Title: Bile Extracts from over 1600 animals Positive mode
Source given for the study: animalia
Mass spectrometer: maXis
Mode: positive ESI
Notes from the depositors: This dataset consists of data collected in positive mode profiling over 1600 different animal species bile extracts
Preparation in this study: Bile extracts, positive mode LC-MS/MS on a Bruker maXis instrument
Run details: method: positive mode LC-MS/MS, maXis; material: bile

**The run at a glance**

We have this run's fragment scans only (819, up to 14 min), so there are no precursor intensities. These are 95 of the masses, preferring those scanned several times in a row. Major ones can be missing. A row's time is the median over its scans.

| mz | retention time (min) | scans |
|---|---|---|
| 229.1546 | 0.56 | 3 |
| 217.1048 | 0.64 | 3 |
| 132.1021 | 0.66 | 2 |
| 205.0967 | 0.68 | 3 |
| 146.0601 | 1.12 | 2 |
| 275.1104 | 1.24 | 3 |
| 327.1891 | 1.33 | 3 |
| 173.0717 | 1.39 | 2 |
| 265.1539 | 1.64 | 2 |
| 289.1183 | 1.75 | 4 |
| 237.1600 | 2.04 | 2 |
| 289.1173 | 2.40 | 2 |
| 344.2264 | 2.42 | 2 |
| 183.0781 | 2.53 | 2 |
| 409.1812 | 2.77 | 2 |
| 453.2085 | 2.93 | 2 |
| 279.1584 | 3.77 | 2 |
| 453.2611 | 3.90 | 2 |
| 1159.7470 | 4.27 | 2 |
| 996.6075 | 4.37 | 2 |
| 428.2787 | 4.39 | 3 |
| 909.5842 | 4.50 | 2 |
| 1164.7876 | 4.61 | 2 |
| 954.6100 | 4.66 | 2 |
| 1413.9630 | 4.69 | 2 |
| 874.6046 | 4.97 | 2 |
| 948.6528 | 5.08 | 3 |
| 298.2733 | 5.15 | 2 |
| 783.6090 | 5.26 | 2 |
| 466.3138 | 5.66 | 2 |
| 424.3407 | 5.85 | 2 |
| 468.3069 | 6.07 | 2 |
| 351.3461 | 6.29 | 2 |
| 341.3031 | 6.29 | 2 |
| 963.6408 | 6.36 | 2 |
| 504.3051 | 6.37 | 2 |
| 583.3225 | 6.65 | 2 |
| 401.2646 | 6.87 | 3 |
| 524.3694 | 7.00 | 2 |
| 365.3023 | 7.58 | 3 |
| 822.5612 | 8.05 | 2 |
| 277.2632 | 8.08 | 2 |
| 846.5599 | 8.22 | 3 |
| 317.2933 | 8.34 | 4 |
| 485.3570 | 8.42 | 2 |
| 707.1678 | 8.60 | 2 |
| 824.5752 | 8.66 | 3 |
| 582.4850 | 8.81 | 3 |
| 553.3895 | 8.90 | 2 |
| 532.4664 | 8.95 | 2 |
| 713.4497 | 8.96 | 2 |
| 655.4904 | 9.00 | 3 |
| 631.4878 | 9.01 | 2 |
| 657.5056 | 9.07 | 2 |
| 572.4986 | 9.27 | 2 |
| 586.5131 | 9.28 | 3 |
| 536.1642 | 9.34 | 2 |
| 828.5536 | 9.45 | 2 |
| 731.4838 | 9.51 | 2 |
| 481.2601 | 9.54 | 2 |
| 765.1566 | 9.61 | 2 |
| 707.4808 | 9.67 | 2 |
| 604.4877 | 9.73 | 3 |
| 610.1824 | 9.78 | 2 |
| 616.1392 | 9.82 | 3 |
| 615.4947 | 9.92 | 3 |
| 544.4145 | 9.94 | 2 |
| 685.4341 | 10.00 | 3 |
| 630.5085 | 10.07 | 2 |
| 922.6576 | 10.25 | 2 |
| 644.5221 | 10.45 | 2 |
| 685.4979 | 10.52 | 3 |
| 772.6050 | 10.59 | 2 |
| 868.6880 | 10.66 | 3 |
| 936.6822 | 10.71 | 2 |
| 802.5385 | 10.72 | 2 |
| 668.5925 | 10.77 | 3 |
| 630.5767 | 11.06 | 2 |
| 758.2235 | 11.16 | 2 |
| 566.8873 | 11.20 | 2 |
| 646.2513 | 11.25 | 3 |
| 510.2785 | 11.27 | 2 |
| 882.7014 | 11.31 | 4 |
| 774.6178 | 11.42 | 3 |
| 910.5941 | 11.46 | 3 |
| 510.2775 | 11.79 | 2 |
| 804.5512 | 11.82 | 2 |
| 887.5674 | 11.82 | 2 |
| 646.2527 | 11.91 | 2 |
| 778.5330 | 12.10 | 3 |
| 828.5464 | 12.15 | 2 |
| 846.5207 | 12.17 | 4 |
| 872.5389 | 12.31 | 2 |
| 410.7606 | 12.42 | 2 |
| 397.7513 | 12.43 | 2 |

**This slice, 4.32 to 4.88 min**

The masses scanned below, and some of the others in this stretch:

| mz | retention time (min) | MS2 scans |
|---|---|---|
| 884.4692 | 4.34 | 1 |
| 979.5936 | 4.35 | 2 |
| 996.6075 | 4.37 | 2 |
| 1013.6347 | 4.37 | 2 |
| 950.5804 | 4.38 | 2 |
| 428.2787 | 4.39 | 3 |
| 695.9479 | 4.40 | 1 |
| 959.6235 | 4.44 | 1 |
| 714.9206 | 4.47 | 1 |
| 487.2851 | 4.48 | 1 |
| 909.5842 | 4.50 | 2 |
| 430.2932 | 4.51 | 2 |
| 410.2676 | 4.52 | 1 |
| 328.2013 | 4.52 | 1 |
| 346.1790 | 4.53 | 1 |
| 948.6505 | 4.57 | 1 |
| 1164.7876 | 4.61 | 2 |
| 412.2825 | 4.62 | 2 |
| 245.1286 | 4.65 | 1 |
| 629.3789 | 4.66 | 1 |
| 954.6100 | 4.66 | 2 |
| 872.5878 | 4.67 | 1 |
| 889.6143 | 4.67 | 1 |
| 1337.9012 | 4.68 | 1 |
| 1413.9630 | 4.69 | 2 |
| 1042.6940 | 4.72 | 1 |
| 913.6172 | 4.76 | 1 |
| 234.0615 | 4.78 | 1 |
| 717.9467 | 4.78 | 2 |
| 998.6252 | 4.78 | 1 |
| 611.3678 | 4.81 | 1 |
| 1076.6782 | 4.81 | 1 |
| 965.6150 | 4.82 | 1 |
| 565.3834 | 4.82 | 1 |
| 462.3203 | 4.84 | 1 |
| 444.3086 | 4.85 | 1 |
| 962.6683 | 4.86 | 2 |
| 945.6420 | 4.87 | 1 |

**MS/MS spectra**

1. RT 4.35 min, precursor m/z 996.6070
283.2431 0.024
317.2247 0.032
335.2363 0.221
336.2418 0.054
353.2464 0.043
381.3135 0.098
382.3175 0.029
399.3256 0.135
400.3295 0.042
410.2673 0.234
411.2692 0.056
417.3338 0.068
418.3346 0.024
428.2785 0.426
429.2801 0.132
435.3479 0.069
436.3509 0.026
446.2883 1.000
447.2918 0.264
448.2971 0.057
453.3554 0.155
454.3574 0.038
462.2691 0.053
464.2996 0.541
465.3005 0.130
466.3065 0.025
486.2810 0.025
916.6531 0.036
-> Best ion formula, uncertain: C54H87NNaO14+. This ion alone may not settle the call.

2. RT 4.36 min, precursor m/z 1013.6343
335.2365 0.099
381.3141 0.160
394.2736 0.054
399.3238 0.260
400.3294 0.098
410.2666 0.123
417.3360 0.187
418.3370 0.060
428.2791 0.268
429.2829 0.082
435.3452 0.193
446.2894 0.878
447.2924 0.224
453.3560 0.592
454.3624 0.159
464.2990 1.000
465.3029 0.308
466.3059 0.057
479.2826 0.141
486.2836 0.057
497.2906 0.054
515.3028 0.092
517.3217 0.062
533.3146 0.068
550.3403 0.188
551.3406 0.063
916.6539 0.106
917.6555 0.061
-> Best ion formula, uncertain: C54H90N2NaO14+. This ion alone may not settle the call.
Peak formulas, by exact mass:
- 916.6539 = C53H90NO11+ loss of CNNaO3

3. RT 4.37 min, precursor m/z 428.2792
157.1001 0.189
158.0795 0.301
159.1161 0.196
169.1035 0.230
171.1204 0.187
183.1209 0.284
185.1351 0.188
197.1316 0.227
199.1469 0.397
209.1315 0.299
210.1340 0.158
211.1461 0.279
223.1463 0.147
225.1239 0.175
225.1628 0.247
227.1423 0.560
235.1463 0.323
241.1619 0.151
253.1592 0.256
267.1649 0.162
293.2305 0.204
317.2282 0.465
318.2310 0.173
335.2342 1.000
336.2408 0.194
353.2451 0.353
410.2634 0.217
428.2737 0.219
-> Ion formula C26H38NO4+; adduct and structure open.
Peak formulas, by exact mass:
- 157.1001 = C12H13+
- 158.0795 = C7H12NO3+
- 159.1161 = C12H15+
- 197.1316 = C15H17+
- 199.1469 = C15H19+
- 209.1315 = C16H17+
- 211.1461 = C16H19+
- 223.1463 = C17H19+
- 225.1628 = C17H21+
- 227.1423 = C16H19O+
- 235.1463 = C18H19+ loss of C8H19NO4
- 253.1592 = C18H21O+ loss of C8H17NO3
- 317.2282 = C24H29+
- 335.2342 = C24H31O+ loss of C2H7NO3
- 353.2451 = C24H33O2+ loss of C2H5NO2
- 428.2737 = C26H38NO4+ precursor

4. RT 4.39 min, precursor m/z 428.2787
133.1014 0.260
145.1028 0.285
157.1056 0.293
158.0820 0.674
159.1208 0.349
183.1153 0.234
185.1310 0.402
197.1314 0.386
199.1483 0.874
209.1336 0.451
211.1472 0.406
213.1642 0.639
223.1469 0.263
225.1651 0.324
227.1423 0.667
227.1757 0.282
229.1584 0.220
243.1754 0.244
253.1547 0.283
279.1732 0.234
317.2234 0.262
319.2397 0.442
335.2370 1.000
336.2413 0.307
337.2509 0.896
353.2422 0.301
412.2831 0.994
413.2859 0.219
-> Level 3: related to the [M+H-2H2O]+ ion of glycocholic acid, CC(CCC(=O)NCC(=O)O)C1CCC2C3C(O)CC4CC(O)CCC4(C)C3CC(O)C12C, with -H2 (-2.0157 Da). Ion formula C26H38NO4+. Treat the relationship as a lead only.
Peak formulas, by exact mass:
- 133.1014 = C10H13+
- 158.0820 = C7H12NO3+
- 183.1153 = C14H15+
- 185.1310 = C14H17+
- 197.1314 = C15H17+
- 199.1483 = C15H19+
- 209.1336 = C16H17+
- 211.1472 = C16H19+
- 213.1642 = C16H21+
- 223.1469 = C17H19+
- 225.1651 = C17H21+
- 227.1423 = C16H19O+
- 229.1584 = C16H21O+ loss of C10H17NO3
- 243.1754 = C17H23O+ loss of C9H15NO3
- 317.2234 = C24H29+
- 319.2397 = C24H31+ loss of C2H7NO4
- 335.2370 = C24H31O+ loss of C2H7NO3
- 337.2509 = C24H33O+ loss of C2H5NO3

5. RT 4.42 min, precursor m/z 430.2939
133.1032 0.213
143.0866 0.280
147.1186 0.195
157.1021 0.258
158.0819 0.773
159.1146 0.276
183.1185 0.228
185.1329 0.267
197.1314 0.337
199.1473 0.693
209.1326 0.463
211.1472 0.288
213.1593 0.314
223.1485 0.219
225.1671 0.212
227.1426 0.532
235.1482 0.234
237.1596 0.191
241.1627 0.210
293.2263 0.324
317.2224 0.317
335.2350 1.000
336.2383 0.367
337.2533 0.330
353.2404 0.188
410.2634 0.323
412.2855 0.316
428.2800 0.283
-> Ion formula C26H40NO4+; adduct and structure open. Class: Steroids and steroid derivatives.
Peak formulas, by exact mass:
- 143.0866 = C11H11+
- 157.1021 = C12H13+
- 158.0819 = C7H12NO3+
- 185.1329 = C14H17+
- 197.1314 = C15H17+
- 199.1473 = C15H19+
- 209.1326 = C16H17+
- 211.1472 = C16H19+
- 223.1485 = C17H19+
- 227.1426 = C16H19O+
- 235.1482 = C18H19+
- 293.2263 = C22H29+ loss of C4H11NO4
- 335.2350 = C24H31O+
- 337.2533 = C24H33O+ loss of C2H7NO3
- 412.2855 = C26H38NO3+ loss of H2O

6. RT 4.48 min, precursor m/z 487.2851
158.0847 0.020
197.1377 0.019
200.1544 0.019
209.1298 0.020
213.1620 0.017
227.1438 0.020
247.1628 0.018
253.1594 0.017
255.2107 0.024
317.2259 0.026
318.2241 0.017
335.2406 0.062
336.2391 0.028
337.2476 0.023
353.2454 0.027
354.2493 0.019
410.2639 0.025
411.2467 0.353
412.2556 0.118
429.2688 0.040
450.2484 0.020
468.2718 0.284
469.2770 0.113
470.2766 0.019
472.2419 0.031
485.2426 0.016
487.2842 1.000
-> Best ion formula, uncertain: C26H41NNaO6+. What was isolated is the M+1 isotope of that ion.

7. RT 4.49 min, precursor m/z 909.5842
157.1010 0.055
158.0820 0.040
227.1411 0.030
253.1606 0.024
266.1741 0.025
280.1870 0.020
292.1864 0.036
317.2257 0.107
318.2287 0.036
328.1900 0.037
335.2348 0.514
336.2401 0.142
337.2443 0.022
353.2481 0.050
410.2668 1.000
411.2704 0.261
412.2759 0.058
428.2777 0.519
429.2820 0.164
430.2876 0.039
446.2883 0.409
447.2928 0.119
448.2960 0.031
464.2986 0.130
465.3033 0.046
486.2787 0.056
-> Best ion formula, uncertain: C52H81N2O11+. This ion alone may not settle the call.
Peak formulas, by exact mass:
- 157.1010 = C12H13+
- 158.0820 = C7H12NO3+
- 317.2257 = C24H29+
- 353.2481 = C24H33O2+
- 410.2668 = C26H36NO3+
- 428.2777 = C26H38NO4+
- 446.2883 = C26H40NO5+
- 464.2986 = C26H42NO6+
- 486.2787 = C35H36NO+

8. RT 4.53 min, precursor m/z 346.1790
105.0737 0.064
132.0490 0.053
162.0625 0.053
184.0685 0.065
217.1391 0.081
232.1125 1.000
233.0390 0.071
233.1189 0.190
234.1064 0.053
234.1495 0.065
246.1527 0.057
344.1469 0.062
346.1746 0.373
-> Best ion formula, uncertain: C23H24NO2+.
Peak formulas, by exact mass:
- 232.1125 = C17H14N+ loss of C6H10O2

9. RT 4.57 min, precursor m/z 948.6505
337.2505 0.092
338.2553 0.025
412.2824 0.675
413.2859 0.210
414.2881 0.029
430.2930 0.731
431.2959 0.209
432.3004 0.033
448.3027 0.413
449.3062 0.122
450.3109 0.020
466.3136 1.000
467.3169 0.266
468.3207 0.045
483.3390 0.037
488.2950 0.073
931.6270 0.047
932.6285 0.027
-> Best ion formula, uncertain: C52H90N3O12+. This ion alone may not settle the call.
Peak formulas, by exact mass:
- 931.6270 = C52H87N2O12+ loss of NH3

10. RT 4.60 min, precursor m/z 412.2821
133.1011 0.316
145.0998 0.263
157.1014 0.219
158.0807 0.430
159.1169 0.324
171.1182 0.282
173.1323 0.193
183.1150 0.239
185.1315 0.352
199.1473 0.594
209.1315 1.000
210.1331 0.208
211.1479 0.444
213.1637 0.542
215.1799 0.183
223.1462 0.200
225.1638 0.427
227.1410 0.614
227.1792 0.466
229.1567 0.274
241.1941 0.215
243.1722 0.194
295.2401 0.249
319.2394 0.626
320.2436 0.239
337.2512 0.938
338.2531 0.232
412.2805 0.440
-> Likely formula C26H41NO5 ([M+H-2H2O]+, ion C26H38NO3+).
Peak formulas, by exact mass:
- 133.1011 = C10H13+
- 145.0998 = C11H13+
- 157.1014 = C12H13+
- 158.0807 = C7H12NO3+
- 159.1169 = C12H15+
- 171.1182 = C13H15+
- 173.1323 = C13H17+
- 183.1150 = C14H15+
- 185.1315 = C14H17+
- 199.1473 = C15H19+
- 209.1315 = C16H17+
- 211.1479 = C16H19+
- 213.1637 = C16H21+ loss of C10H17NO3
- 215.1799 = C16H23+ loss of C10H15NO3
- 223.1462 = C17H19+ loss of C9H19NO3
- 225.1638 = C17H21+ loss of C9H17NO3
- 227.1410 = C16H19O+ loss of C10H19NO2
- 227.1792 = C17H23+ loss of C9H15NO3
- 229.1567 = C16H21O+ loss of C10H17NO2
- 241.1941 = C18H25+ loss of C8H13NO3
- 243.1722 = C17H23O+ loss of C9H15NO2
- 295.2401 = C22H31+ loss of C4H7NO3
- 319.2394 = C24H31+ loss of C2H7NO3
- 337.2512 = C24H33O+ loss of C2H5NO2
- 412.2805 = C26H38NO3+ precursor

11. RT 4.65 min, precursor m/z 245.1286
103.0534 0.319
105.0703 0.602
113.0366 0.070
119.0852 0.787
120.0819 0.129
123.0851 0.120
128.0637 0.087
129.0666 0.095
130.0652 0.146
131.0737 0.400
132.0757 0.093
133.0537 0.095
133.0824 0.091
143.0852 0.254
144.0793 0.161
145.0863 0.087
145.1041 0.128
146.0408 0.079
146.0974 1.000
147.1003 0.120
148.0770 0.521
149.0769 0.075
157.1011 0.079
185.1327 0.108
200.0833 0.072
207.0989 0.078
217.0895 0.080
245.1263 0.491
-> Likely formula C14H16N2O2 ([M+H]+, ion C14H17N2O2+).
Peak formulas, by exact mass:
- 103.0534 = C8H7+ loss of C6H10N2O2
- 105.0703 = C8H9+ loss of C6H8N2O2
- 119.0852 = C9H11+ loss of C5H6N2O2
- 120.0819 = C8H10N+ loss of C6H7NO2
- 129.0666 = C5H9N2O2+ loss of C9H8
- 130.0652 = C9H8N+ loss of C5H9NO2
- 143.0852 = C11H11+ loss of C3H6N2O2
- 144.0793 = C10H10N+ loss of C4H7NO2
- 146.0974 = C10H12N+ loss of C4H5NO2
- 157.1011 = C12H13+ loss of C2H4N2O2
- 245.1263 = C14H17N2O2+ precursor

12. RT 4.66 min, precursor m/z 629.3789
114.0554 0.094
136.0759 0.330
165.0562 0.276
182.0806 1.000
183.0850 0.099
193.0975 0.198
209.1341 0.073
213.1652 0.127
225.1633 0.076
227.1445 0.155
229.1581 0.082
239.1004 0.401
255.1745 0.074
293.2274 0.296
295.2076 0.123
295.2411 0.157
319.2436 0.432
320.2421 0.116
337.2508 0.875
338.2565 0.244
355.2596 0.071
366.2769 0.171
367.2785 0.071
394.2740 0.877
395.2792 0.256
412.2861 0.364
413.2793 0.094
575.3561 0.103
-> Tentatively CC(CCC(=O)NCC(=O)NC(Cc1ccc(O)cc1)C(=O)O)C1CCC2C3C(O)CC4CC(O)CCC4(C)C3CC(O)C12C or a related isomer (C35H52N2O8, [M+H]+).
Peak formulas, by exact mass:
- 114.0554 = C5H8NO2+
- 136.0759 = C8H10NO+
- 182.0806 = C9H12NO3+
- 193.0975 = C10H13N2O2+
- 209.1341 = C16H17+
- 213.1652 = C16H21+
- 225.1633 = C17H21+
- 227.1445 = C16H19O+
- 229.1581 = C16H21O+
- 239.1004 = C11H15N2O4+
- 255.1745 = C18H23O+
- 293.2274 = C22H29+
- 295.2076 = C21H27O+
- 295.2411 = C22H31+
- 319.2436 = C24H31+
- 320.2421 = C16H34NO5+
- 366.2769 = C25H36NO+
- 394.2740 = C26H36NO2+
- 413.2793 = C25H37N2O3+
- 575.3561 = C33H51O8+ loss of C2H2N2

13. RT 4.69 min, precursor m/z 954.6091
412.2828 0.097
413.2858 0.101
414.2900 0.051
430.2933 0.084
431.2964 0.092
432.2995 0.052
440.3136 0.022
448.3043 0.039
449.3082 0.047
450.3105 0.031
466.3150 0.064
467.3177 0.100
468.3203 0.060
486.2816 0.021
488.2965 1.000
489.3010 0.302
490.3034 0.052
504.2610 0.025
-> Best ion formula, uncertain: C52H86N2NaO12+. What was isolated is the M+1 isotope of that ion.

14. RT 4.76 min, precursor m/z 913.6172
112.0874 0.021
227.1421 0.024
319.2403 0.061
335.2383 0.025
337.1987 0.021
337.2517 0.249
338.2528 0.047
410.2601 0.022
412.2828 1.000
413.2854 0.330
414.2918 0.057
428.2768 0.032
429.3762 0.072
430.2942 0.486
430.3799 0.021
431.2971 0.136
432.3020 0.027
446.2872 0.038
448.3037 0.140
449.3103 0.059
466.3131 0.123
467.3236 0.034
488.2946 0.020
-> Tentatively CC(CCC(=O)NCC(=O)OC1CCC2(C)C(C1)CC(O)C1C2CC(O)C2(C)C(C(C)CCC(=O)NCC(=O)O)CCC12)C1CCC2C3C(O)CC4CC(O)CCC4(C)C3CC(O)C12C (C52H84N2O11, [M+H]+).
Peak formulas, by exact mass:
- 337.2517 = C24H33O+
- 412.2828 = C26H38NO3+
- 429.3762 = C29H49O2+
- 430.2942 = C26H40NO4+
- 448.3037 = C26H42NO5+
- 449.3103 = C23H45O8+
Structure candidates for C52H84N2O11 [M+H]+, most likely first:
- CC(CCC(=O)NCC(=O)OC1CCC2(C)C(C1)CC(O)C1C2CC(O)C2(C)C(C(C)CCC(=O)NCC(=O)O)CCC12)C1CCC2C3C(O)CC4CC(O)CCC4(C)C3CC(O)C12C: 51%
- none of these: 49%

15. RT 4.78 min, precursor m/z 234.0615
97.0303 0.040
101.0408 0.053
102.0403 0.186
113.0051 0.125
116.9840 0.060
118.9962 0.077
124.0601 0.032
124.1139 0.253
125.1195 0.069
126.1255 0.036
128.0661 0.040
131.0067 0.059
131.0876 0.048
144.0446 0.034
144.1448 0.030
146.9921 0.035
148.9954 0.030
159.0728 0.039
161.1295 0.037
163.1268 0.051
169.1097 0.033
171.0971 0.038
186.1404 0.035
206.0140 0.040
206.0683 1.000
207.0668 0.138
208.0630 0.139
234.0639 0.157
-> Ranked ion formulas (unconfirmed): C9H16NO2S2+ 0.24. Neutral losses: CO to 206.0683.

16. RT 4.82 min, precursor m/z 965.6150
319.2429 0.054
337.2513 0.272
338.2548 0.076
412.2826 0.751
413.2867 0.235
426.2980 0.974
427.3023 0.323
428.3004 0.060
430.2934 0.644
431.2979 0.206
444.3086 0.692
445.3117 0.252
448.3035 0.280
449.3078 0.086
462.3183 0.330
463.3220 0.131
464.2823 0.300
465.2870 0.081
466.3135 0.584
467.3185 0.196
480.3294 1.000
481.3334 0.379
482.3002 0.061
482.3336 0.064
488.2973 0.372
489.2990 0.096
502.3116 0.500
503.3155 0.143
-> Best ion formula, uncertain: C54H90KN2O10+. This ion alone may not settle the call.
Peak formulas, by exact mass:
- 319.2429 = C24H31+

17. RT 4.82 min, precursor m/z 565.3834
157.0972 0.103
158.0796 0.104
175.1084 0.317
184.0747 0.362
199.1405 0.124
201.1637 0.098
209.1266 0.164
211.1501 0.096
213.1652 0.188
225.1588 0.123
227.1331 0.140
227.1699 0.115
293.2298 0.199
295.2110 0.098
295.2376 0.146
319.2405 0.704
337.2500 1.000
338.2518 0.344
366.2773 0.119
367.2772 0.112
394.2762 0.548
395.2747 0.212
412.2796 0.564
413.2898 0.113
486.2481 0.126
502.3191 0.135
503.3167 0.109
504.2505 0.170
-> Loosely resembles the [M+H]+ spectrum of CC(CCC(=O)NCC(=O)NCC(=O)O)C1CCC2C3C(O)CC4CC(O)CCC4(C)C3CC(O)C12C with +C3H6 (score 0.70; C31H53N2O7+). Ranked ion formulas (unconfirmed): C31H53N2O7+ 0.18.

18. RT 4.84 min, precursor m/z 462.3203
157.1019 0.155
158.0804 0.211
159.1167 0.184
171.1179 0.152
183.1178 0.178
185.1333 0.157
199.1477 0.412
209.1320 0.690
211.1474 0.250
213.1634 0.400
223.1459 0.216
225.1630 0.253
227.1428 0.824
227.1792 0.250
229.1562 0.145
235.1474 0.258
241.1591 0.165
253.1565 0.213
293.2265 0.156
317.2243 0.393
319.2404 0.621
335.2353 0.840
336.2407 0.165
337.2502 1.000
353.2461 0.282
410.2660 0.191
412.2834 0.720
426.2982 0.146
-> Level 3: related to the [M+H-H2O]+ ion of glycocholic acid, CC(CCC(=O)NCC(=O)O)C1CCC2C3C(O)CC4CC(O)CCC4(C)C3CC(O)C12C, with +CH2 (+14.0157 Da). Ion formula C27H44NO5+. The link is tentative.
Peak formulas, by exact mass:
- 157.1019 = C12H13+
- 158.0804 = C7H12NO3+
- 159.1167 = C12H15+
- 171.1179 = C13H15+
- 183.1178 = C14H15+
- 185.1333 = C14H17+
- 199.1477 = C15H19+
- 209.1320 = C16H17+
- 211.1474 = C16H19+
- 213.1634 = C16H21+
- 223.1459 = C17H19+
- 225.1630 = C17H21+
- 227.1428 = C16H19O+
- 227.1792 = C17H23+
- 229.1562 = C16H21O+
- 241.1591 = C17H21O+
- 319.2404 = C24H31+
- 337.2502 = C24H33O+
- 412.2834 = C26H38NO3+
- 426.2982 = C27H40NO3+ loss of 2 H2O

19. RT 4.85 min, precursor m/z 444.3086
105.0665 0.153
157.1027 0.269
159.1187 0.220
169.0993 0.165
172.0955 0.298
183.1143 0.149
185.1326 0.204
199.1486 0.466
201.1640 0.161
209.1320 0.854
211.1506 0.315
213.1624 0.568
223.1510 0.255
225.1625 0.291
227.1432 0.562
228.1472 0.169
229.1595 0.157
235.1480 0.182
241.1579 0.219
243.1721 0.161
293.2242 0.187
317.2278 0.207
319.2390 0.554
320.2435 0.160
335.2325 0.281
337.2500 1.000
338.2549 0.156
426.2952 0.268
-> Ion formula C27H42NO4+; adduct and structure open.
Peak formulas, by exact mass:
- 169.0993 = C13H13+
- 172.0955 = C8H14NO3+
- 185.1326 = C14H17+
- 199.1486 = C15H19+
- 201.1640 = C15H21+
- 209.1320 = C16H17+
- 213.1624 = C16H21+
- 225.1625 = C17H21+
- 227.1432 = C16H19O+
- 229.1595 = C16H21O+
- 235.1480 = C18H19+
- 241.1579 = C17H21O+
- 243.1721 = C17H23O+
- 293.2242 = C22H29+ loss of C5H13NO4
- 317.2278 = C24H29+
- 319.2390 = C24H31+
- 337.2500 = C24H33O+ loss of C3H9NO3
- 426.2952 = C27H40NO3+ loss of H2O

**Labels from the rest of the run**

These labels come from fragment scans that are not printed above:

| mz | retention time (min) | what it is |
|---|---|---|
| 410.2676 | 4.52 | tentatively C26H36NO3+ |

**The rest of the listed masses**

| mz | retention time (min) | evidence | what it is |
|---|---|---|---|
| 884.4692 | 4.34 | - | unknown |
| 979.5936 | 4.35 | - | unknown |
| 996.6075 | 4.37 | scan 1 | tentatively C54H87NNaO14+ |
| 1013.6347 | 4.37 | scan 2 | tentatively C54H90N2NaO14+ |
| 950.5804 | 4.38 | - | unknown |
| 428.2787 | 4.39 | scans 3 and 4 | C26H38NO4+ |
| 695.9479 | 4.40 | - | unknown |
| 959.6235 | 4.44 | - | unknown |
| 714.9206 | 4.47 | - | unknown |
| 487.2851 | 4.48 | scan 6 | perhaps an isotope peak of C26H41NNaO6+ |
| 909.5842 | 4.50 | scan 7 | tentatively C52H81N2O11+ |
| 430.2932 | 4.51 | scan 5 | C26H40NO4+ |
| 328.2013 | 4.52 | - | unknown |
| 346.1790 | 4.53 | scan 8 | tentatively C23H24NO2+ |
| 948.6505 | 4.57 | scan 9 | tentatively C52H90N3O12+ |
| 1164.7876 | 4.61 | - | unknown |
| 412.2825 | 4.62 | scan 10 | probably C26H41NO5 [M+H-2H2O]+ |
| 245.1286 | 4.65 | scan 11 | probably C14H16N2O2 [M+H]+ |
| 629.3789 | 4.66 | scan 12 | tentatively CC(CCC(=O)NCC(=O)NC(Cc1ccc(O)cc1)C(=O)O)C1CCC2C3C(O)CC4CC(O)CCC4(C)C3CC(O)C12C or an isomer, C35H52N2O8 [M+H]+ |
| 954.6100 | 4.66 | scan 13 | perhaps an isotope peak of C52H86N2NaO12+ |
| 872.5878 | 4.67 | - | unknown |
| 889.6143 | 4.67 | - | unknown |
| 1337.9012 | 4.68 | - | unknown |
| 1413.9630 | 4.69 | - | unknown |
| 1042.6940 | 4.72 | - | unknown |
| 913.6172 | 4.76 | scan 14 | tentatively CC(CCC(=O)NCC(=O)OC1CCC2(C)C(C1)CC(O)C1C2CC(O)C2(C)C(C(C)CCC(=O)NCC(=O)O)CCC12)C1CCC2C3C(O)CC4CC(O)CCC4(C)C3CC(O)C12C, C52H84N2O11 [M+H]+ |
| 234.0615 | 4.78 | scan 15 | unknown |
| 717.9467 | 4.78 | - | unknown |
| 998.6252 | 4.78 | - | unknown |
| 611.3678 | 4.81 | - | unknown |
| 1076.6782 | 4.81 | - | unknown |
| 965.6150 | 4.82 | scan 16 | tentatively C54H90KN2O10+ |
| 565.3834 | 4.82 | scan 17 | unknown |
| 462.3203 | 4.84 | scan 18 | C27H44NO5+ |
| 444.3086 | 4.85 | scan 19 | C27H42NO4+ |
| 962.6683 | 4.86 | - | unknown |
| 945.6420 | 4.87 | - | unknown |